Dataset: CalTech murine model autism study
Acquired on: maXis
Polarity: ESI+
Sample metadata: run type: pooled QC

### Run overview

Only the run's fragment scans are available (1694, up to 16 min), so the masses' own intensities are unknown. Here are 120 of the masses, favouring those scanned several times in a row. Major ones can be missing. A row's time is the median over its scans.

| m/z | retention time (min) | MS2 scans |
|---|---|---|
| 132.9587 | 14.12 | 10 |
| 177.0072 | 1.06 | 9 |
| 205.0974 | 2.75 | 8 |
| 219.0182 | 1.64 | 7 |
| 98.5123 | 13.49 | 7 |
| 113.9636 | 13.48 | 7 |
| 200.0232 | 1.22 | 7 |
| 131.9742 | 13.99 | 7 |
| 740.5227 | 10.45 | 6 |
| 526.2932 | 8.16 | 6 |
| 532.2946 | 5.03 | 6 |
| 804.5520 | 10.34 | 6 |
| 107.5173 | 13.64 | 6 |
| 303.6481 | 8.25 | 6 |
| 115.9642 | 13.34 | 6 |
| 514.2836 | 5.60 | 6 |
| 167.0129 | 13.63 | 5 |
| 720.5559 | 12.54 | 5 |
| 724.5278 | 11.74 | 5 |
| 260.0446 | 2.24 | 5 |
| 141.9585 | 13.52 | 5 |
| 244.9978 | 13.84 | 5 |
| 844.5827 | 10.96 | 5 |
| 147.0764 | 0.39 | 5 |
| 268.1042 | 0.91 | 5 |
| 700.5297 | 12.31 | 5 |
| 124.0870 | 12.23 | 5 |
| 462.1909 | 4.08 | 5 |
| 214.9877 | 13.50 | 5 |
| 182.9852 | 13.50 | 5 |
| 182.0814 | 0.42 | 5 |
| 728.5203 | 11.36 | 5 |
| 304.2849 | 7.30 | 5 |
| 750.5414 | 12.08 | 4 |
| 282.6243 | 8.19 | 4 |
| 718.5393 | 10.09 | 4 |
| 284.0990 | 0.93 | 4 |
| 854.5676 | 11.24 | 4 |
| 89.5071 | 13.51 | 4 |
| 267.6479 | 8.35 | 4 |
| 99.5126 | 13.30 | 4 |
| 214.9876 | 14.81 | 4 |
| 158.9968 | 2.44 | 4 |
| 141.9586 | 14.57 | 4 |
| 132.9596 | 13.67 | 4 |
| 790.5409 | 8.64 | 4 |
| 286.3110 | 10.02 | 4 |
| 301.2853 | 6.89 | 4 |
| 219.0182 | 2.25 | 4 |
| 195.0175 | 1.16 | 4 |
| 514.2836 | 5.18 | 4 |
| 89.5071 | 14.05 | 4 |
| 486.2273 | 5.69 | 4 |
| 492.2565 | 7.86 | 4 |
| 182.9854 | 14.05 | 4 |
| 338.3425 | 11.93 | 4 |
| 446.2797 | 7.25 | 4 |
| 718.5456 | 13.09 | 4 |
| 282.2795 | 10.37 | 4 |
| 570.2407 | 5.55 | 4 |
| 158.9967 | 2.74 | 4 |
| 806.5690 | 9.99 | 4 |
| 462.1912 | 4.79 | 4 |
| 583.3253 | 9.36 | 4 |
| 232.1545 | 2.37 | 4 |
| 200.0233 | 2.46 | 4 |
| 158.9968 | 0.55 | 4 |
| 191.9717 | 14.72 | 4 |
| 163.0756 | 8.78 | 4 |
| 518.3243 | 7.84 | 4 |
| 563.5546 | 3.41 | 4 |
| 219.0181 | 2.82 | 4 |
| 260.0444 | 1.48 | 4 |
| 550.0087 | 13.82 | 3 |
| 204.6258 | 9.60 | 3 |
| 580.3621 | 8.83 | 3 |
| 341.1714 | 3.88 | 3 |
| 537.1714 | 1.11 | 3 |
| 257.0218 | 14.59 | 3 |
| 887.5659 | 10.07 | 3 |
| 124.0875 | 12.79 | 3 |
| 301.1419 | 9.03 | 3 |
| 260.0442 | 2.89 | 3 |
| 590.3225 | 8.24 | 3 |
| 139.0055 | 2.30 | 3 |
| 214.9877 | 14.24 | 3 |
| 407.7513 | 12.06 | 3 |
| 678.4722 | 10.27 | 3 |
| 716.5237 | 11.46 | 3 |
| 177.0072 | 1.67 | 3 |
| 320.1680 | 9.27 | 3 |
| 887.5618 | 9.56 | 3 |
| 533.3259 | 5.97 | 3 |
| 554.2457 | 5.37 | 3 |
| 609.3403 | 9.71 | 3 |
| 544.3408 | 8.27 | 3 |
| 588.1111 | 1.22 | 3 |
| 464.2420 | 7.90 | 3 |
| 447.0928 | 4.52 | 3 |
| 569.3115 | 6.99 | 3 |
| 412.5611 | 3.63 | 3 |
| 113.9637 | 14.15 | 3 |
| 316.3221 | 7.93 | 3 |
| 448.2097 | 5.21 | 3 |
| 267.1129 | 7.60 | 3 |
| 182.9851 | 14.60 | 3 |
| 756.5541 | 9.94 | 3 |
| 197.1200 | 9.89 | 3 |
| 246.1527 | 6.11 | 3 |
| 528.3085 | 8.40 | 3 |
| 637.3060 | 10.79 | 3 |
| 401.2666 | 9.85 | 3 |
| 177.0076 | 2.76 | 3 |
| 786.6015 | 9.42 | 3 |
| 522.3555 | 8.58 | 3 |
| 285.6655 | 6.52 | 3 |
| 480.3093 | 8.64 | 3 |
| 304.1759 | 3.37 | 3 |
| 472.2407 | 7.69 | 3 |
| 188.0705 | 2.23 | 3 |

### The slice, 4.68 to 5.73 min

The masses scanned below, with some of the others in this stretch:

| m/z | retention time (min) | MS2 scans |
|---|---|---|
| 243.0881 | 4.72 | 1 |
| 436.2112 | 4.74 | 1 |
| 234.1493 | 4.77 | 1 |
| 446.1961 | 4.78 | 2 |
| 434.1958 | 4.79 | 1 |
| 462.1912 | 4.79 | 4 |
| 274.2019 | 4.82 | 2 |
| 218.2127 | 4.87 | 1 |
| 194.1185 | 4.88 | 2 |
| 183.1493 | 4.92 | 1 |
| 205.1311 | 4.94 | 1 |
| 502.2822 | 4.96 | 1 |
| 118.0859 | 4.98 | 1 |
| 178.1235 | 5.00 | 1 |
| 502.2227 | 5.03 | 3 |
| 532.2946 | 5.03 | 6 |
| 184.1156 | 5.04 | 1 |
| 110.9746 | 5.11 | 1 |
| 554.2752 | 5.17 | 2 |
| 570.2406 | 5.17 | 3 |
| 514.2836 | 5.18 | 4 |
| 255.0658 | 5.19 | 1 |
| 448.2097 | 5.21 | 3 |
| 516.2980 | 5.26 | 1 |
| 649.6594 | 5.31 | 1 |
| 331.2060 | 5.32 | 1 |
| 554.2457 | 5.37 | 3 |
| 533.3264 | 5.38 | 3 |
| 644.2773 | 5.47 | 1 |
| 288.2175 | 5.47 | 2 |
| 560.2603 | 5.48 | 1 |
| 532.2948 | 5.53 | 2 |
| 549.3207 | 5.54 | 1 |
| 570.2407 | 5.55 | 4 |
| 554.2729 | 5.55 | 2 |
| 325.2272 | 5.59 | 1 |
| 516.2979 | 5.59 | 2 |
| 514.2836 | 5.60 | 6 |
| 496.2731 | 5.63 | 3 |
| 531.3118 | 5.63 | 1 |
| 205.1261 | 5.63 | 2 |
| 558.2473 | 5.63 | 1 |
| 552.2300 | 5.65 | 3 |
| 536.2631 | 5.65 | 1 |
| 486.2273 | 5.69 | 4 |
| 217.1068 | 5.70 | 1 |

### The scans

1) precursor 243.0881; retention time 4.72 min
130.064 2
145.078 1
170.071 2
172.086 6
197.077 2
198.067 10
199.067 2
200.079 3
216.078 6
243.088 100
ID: [M+H]+ of C12H10N4O2; best candidate, uncertain: lumichrome, Cc1cc2nc3[nH]c(=O)[nH]c(=O)c3nc2cc1C. Estimated probability 0.56. Class: Pteridines and derivatives.
Structure candidates for C12H10N4O2 [M+H]+, most likely first:
lumichrome, Cc1cc2nc3[nH]c(=O)[nH]c(=O)c3nc2cc1C, p=0.56
other, p=0.44
Peak assignments:
130.064: C9H8N+
170.071: C10H8N3+ (C2H3NO2 lost)
172.086: C10H10N3+ (C2HNO2 lost)
198.067: C11H8N3O+ (CH3NO lost)
216.078: C11H10N3O2+ (HCN lost)
243.088: precursor

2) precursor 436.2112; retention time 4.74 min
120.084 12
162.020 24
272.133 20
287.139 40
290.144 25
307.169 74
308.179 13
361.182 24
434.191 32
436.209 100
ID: [M+H]+ of C18H33N3O7S; a weak lead is Glutamyl-S-(C8H17O)-cysteinylglycine, CCCCCCCC(O)SCC(NC(=O)CCC(N)C(=O)O)C(=O)NCC(=O)O or something close to it. This scan alone may not settle the call. Estimated probability 0.69.
Structure candidates for C18H33N3O7S [M+H]+, most likely first:
Glutamyl-S-(C8H17O)-cysteinylglycine, CCCCCCCC(O)SCC(NC(=O)CCC(N)C(=O)O)C(=O)NCC(=O)O, p=0.08
CCC(O)CCCCCSCC(NC(=O)CCC(N)C(=O)O)C(=O)NCC(=O)O (in silico), p=0.05
NC(CCC(=O)NC(CSCCCCCCCCO)C(=O)NCC(=O)O)C(=O)O (in silico), p=0.04
other, p=0.83
Peak assignments:
120.084: C5H14NS+
272.133: C16H20N2S+•
287.139: C16H19N2O3+
290.144: C16H22N2OS+•
307.169: C13H27N2O4S+
308.179: C16H26N3OS+
436.209: precursor

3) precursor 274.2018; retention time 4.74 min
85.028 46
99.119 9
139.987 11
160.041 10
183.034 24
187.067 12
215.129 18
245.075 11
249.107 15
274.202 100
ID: Ion formula C14H28NO4+; adduct and structure open. This scan alone may not settle the call.

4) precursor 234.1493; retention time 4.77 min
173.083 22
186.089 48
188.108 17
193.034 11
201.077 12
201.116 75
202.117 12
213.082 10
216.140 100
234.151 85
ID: Losses from the precursor: H2O to 216.140, C2H6O to 188.108.

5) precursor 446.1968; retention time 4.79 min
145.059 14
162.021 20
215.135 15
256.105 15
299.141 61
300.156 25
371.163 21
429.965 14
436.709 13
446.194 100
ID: Losses from the precursor: C2H5NO2 to 371.163.

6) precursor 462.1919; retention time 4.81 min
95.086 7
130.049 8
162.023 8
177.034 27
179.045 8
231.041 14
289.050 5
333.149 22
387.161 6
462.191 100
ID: Losses from the precursor: C2H5NO2 to 387.161, C5H7NO3 to 333.149.

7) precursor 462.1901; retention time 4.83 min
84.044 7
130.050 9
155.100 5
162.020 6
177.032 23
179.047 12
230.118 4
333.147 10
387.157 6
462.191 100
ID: Tentative composition C19H32N3O8S+. Estimated probability 0.56.
Peak assignments:
84.044: C4H6NO+
130.050: C5H8NO3+
230.118: C14H16NO2+
333.147: C14H25N2O5S+
387.157: C17H27N2O6S+ (C2H5NO2 lost)
462.191: precursor

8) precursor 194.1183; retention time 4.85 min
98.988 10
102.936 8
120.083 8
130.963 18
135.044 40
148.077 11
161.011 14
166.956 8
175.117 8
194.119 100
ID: Losses from the precursor: C2H6O to 148.077, C3H9N to 135.044.

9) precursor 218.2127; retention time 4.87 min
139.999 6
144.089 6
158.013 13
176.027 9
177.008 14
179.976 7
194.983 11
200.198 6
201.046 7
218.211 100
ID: Tentative composition C12H28NO2+. This scan alone may not settle the call.

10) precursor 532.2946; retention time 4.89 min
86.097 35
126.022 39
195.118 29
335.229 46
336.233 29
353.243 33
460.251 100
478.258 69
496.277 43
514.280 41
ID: Tentative composition C26H46NO8S+. Estimated probability 0.90. Class: Steroids and steroid derivatives.
Structure candidates for C26H45NO8S [M+H]+, most likely first:
CC(CCC(=O)NCCS(=O)(=O)O)C1CCC2(O)C3C(O)CC4CC(O)CC(O)C4(C)C3CCC12C, p=0.09
CCC12CCC(O)CC1C(O)C(O)C1C3CCC(C(C)CCC(=O)NCCS(=O)(=O)O)C3C(O)CC12, p=0.06
CC(CCC(=O)NCCS(=O)(=O)O)C1CCC2C3C(O)CC4C(O)C(O)CCC4(C)C3CC(O)C12C, p=0.05
CC(CC(O)C(=O)NCCS(=O)(=O)O)C1CC(O)C2C3C(O)CC4CC(O)CCC4(C)C3CCC12C, p=0.05
CC(CCC(=O)NCCS(=O)(=O)O)C1CCC2C3C(O)C(O)C4CC(O)CCC4(C)C3CC(O)C12C (in silico), p=0.04
other, p=0.71
Peak assignments:
86.097: C5H12N+
126.022: C2H8NO3S+
336.233: C23H30NO+
460.251: C26H38NO4S+
514.280: C26H44NO7S+ (H2O lost)

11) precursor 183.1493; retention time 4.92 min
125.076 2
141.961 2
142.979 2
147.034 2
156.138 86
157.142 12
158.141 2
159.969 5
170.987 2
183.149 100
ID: Ion C10H19N2O+, likely [M+H]+ of C10H18N2O; structure open. This scan alone may not settle the call. Estimated probability 0.91.
Peak assignments:
156.138: C9H18NO+ (HCN lost)
183.149: precursor

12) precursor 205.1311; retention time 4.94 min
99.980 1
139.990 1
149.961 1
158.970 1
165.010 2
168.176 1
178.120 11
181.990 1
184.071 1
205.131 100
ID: Comes out with scan 11, and the two masses fit one molecule, C10H18N2O, as [M+H]+ there and [M+Na]+ here. The ion is then C10H18N2NaO+.
Peak assignments:
178.120: C9H17NNaO+ (HCN lost)
205.131: precursor

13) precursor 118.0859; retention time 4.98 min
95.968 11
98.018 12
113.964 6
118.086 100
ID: Tentative composition C5H12NO2+.

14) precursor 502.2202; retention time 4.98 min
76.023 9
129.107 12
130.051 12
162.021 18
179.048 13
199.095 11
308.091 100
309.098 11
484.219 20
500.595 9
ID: Unknown.

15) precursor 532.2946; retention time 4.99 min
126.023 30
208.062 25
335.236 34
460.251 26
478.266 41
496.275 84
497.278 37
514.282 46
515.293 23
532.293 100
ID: Ion C26H46NO8S+, likely [M+H]+ of C26H45NO8S; structure open. Estimated probability 0.94. Class: Steroids and steroid derivatives.
Peak assignments:
335.236: C24H31O+
460.251: C26H38NO4S+
496.275: C26H42NO6S+ (2 H2O lost)
514.282: C26H44NO7S+ (H2O lost)
515.293: C26H45NO7S+•
532.293: precursor

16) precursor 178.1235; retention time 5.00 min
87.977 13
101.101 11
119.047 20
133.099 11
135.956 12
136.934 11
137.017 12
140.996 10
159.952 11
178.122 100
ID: Tentative composition C11H16NO+. This scan alone may not settle the call.

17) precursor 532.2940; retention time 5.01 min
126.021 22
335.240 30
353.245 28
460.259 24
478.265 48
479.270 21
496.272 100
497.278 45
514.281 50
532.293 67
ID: Ion C26H46NO8S+, likely [M+H]+ of C26H45NO8S; structure open. Estimated probability 0.92. Class: Steroids and steroid derivatives.
Peak assignments:
126.021: C2H8NO3S+
335.240: C21H35OS+
353.245: C24H33O2+
496.272: C26H42NO6S+ (2 H2O lost)
514.281: C26H44NO7S+ (H2O lost)
532.293: precursor

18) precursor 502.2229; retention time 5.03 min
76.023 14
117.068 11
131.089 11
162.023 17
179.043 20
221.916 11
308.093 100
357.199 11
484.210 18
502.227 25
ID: Losses from the precursor: H2O to 484.210.

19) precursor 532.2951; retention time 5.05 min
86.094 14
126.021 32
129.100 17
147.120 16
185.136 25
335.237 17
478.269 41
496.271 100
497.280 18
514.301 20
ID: Tentative composition C26H46NO8S+.

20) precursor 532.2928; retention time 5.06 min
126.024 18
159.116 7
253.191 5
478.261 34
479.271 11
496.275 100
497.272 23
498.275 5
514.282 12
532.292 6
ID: Ion C26H46NO8S+, likely [M+H]+ of C26H45NO8S; structure open. Estimated probability 0.84. Class: Steroids and steroid derivatives.
Peak assignments:
159.116: C12H15+
478.261: C26H40NO5S+ (3 H2O lost)
479.271: C26H41NO5S+•
496.275: C26H42NO6S+ (2 H2O lost)
514.282: C26H44NO7S+ (H2O lost)
532.292: precursor

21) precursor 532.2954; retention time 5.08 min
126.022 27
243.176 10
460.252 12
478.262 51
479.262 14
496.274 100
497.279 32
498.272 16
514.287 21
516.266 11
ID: Tentative composition C26H46NO8S+. Estimated probability 0.80. Class: Steroids and steroid derivatives.
Structure candidates for C26H45NO8S [M+H]+, most likely first:
CC(CCC(=O)NCCS(=O)(=O)O)C1CCC2(O)C3C(O)CC4CC(O)CC(O)C4(C)C3CCC12C, p=0.15
CCC12CCC(O)CC1C(O)C(O)C1C3CCC(C(C)CCC(=O)NCCS(=O)(=O)O)C3C(O)CC12, p=0.13
CC(CCC(=O)NCCS(=O)(=O)O)C1CCC2C3C(O)CC4C(O)C(O)CCC4(C)C3CC(O)C12C, p=0.07
other, p=0.65
Peak assignments:
126.022: C2H8NO3S+
460.252: C26H38NO4S+
478.262: C26H40NO5S+ (3 H2O lost)
496.274: C26H42NO6S+ (2 H2O lost)

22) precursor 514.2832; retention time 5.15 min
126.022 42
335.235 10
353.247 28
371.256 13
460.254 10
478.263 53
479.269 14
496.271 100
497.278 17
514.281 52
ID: Ion C26H44NO7S+, likely [M+H]+ of C26H43NO7S; structure open. Estimated probability 0.84. Class: Steroids and steroid derivatives.
Structure candidates for C26H43NO7S [M+H]+, most likely first:
CC(CCC(=O)NCCS(=O)(=O)O)C1CCC2C3C(=O)C(O)C4CC(O)CCC4(C)C3CCC12C (in silico), p=0.11
7-oxo-taurodeoxycholate, CC(CCC(=O)NCCS(=O)(=O)O)C1CCC2C3C(=O)CC4CC(O)CCC4(C)C3CC(O)C12C, p=0.09
other, p=0.80
Peak assignments:
126.022: C2H8NO3S+
335.235: C24H31O+
353.247: C24H33O2+
371.256: C24H35O3+
478.263: C26H40NO5S+ (2 H2O lost)
496.271: C26H42NO6S+ (H2O lost)
497.278: C26H43NO6S+•
514.281: precursor

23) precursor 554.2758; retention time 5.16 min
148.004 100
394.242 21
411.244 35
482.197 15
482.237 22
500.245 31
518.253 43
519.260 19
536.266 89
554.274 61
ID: Ion formula C26H45NNaO8S+; adduct and structure open. Estimated probability 0.97. Class: Steroids and steroid derivatives.
Peak assignments:
411.244: C22H37NO4S+•
482.197: C22H35NaO8S+•
536.266: C26H43NNaO7S+ (H2O lost)
554.274: precursor

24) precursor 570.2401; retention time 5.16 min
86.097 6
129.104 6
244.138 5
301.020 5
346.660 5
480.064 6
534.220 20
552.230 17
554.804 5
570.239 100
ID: Losses from the precursor: H2O to 552.230, 2 H2O to 534.220.

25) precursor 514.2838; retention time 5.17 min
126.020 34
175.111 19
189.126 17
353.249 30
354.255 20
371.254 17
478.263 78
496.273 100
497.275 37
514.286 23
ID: Ion C26H44NO7S+, likely [M+H]+ of C26H43NO7S; structure open. Estimated probability 0.70. Class: Steroids and steroid derivatives.
Structure candidates for C26H43NO7S [M+H]+, most likely first:
7-oxo-taurodeoxycholate, CC(CCC(=O)NCCS(=O)(=O)O)C1CCC2C3C(=O)CC4CC(O)CCC4(C)C3CC(O)C12C, p=0.21
other, p=0.79
Peak assignments:
175.111: C12H15O+
189.126: C13H17O+
354.255: C24H34O2+•
478.263: C26H40NO5S+ (2 H2O lost)
496.273: C26H42NO6S+ (H2O lost)
514.286: precursor

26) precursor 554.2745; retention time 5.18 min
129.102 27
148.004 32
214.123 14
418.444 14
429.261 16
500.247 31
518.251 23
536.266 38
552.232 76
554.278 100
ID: Tentative composition C26H45NNaO8S+.

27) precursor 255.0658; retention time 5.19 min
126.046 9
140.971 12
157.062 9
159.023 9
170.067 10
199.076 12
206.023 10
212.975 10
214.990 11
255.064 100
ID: Tentative composition C15H11O4+.

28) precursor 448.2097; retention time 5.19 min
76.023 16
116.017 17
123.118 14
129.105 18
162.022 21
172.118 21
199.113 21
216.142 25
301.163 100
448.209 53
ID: Not annotated.

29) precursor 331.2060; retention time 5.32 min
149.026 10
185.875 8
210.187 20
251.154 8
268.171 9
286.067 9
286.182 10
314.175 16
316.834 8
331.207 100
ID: No annotation.

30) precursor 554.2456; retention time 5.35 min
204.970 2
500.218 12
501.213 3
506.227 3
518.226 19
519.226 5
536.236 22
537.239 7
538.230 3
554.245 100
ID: Losses from the precursor: H2O to 536.236, 2 H2O to 518.226. Ranked ion formulas (unconfirmed): C27H37N3NaO8+ 0.13; C27H35F3N3O6+ 0.11.

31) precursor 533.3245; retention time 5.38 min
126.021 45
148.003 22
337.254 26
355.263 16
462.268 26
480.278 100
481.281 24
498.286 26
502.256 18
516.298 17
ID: [M+NH4]+ of C26H45NO7S; a weak lead is taurohyocholic acid, CC(CCC(=O)NCCS(=O)(=O)O)C1CCC2C3C(O)C(O)C4CC(O)CCC4(C)C3CCC12C or something close to it. Estimated probability 0.56. Class: Steroids and steroid derivatives.
Structure candidates for C26H45NO7S [M+NH4]+, most likely first:
taurohyocholic acid, CC(CCC(=O)NCCS(=O)(=O)O)C1CCC2C3C(O)C(O)C4CC(O)CCC4(C)C3CCC12C, p=0.12
other, p=0.88
Peak assignments:
355.263: C24H35O2+
462.268: C26H40NO4S+
480.278: C26H42NO5S+ (2 H2O + NH3 lost)
498.286: C26H44NO6S+ (H2O + NH3 lost)
516.298: C26H46NO7S+ (NH3 lost)

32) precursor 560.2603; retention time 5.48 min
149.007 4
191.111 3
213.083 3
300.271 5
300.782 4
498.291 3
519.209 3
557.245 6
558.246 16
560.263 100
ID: No confident match or formula.

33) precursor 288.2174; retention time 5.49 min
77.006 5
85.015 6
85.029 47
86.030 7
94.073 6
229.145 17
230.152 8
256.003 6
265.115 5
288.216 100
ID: Ion formula C15H30NO4+; adduct and structure open. Estimated probability 0.99. Class: Fatty Acyls.
Peak assignments:
85.029: C4H5O2+
288.216: precursor

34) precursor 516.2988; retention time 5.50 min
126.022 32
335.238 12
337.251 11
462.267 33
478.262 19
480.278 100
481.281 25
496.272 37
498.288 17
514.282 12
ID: Formula C26H45NO7S, ion [M+H]+. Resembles taurohyocholic acid (CC(CCC(=O)NCCS(=O)(=O)O)C1CCC2C3C(O)C(O)C4CC(O)CCC4(C)C3CCC12C) but not peak for peak; possibly an isomer. Class: Lipids and lipid-like molecules > Steroids and steroid derivatives.
Peak assignments:
126.022: C2H8NO3S+
337.251: C24H33O+
462.267: C26H40NO4S+ (3 H2O lost)
480.278: C26H42NO5S+ (2 H2O lost)
498.288: C26H44NO6S+ (H2O lost)

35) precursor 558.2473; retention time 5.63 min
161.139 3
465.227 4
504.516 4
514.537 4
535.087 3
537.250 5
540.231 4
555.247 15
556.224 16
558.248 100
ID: Not annotated.

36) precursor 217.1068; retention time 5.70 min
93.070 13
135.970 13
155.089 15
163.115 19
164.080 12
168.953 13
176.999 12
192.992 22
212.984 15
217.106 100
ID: No annotation.

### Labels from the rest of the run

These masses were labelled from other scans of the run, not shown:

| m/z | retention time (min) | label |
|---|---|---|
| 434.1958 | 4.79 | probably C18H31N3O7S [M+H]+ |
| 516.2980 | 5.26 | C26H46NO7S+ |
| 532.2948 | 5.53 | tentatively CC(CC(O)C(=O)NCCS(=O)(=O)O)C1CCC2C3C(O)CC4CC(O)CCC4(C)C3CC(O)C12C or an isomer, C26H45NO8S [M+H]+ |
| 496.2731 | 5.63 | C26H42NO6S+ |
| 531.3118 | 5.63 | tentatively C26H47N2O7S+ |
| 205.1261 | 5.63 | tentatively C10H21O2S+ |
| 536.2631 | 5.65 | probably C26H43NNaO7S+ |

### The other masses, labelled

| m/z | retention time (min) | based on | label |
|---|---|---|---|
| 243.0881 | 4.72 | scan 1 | tentatively lumichrome, C12H10N4O2 [M+H]+ |
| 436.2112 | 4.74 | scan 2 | tentatively Glutamyl-S-(C8H17O)-cysteinylglycine or an isomer, C18H33N3O7S [M+H]+ |
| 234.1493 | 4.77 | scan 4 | unknown |
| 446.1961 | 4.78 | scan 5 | unknown |
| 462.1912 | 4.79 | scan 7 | tentatively C19H32N3O8S+ |
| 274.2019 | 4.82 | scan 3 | probably C14H28NO4+ |
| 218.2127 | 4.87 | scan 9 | tentatively C12H28NO2+ |
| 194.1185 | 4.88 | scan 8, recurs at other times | unknown (perhaps background, or a peak's tail) |
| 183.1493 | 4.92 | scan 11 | probably C10H18N2O [M+H]+ |
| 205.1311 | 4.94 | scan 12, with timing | probably [M+Na]+ of the molecule that gives 183.1493 (C10H18N2O) |
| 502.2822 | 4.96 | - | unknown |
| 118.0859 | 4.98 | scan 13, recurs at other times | tentatively C5H12NO2+ (perhaps background, or a peak's tail) |
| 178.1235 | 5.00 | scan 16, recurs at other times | tentatively C11H16NO+ (perhaps background, or a peak's tail) |
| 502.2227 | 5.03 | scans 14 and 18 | unknown |
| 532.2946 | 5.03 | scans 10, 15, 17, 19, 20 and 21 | probably C26H45NO8S [M+H]+ |
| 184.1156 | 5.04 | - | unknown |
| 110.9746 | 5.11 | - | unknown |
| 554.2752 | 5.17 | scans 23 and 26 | C26H45NNaO8S+ |
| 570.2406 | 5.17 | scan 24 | unknown |
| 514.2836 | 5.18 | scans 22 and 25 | probably C26H43NO7S [M+H]+ |
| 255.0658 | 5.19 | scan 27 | tentatively C15H11O4+ |
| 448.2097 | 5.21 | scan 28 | unknown |
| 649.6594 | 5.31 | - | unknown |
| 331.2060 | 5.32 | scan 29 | unknown |
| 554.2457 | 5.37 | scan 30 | unknown |
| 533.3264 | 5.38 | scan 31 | tentatively taurohyocholic acid or an isomer, C26H45NO7S [M+NH4]+ |
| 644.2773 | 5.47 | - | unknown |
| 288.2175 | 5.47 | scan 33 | C15H30NO4+ |
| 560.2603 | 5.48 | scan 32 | unknown |
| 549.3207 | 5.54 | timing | probably [M+NH4]+ of the molecule that gives 532.2948 (C26H45NO8S) |
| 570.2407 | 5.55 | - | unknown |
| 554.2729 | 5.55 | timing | probably [M+Na]+ of the molecule that gives 532.2948 (C26H45NO8S) |
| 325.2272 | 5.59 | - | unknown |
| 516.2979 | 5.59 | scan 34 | tentatively taurohyocholic acid or an isomer, C26H45NO7S [M+H]+ |
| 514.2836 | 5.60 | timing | probably [M+H-H2O]+ of the molecule that gives 532.2948 (C26H45NO8S) |
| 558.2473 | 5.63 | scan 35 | unknown |
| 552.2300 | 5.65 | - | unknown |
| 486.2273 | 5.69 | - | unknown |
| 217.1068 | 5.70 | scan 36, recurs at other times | unknown (perhaps background, or a peak's tail) |

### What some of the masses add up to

- At 4.92 min, 2 masses probably come from one molecule, C10H18N2O: 183.1493 [M+H]+ and 205.1311 [M+Na]+.
- At 5.53 min, 4 masses probably come from one molecule, tentatively CC(CC(O)C(=O)NCCS(=O)(=O)O)C1CCC2C3C(O)CC4CC(O)CCC4(C)C3CC(O)C12C or an isomer (C26H45NO8S): 532.2948 [M+H]+, 554.2729 [M+Na]+, 549.3207 [M+NH4]+ and 514.2836 [M+H-H2O]+.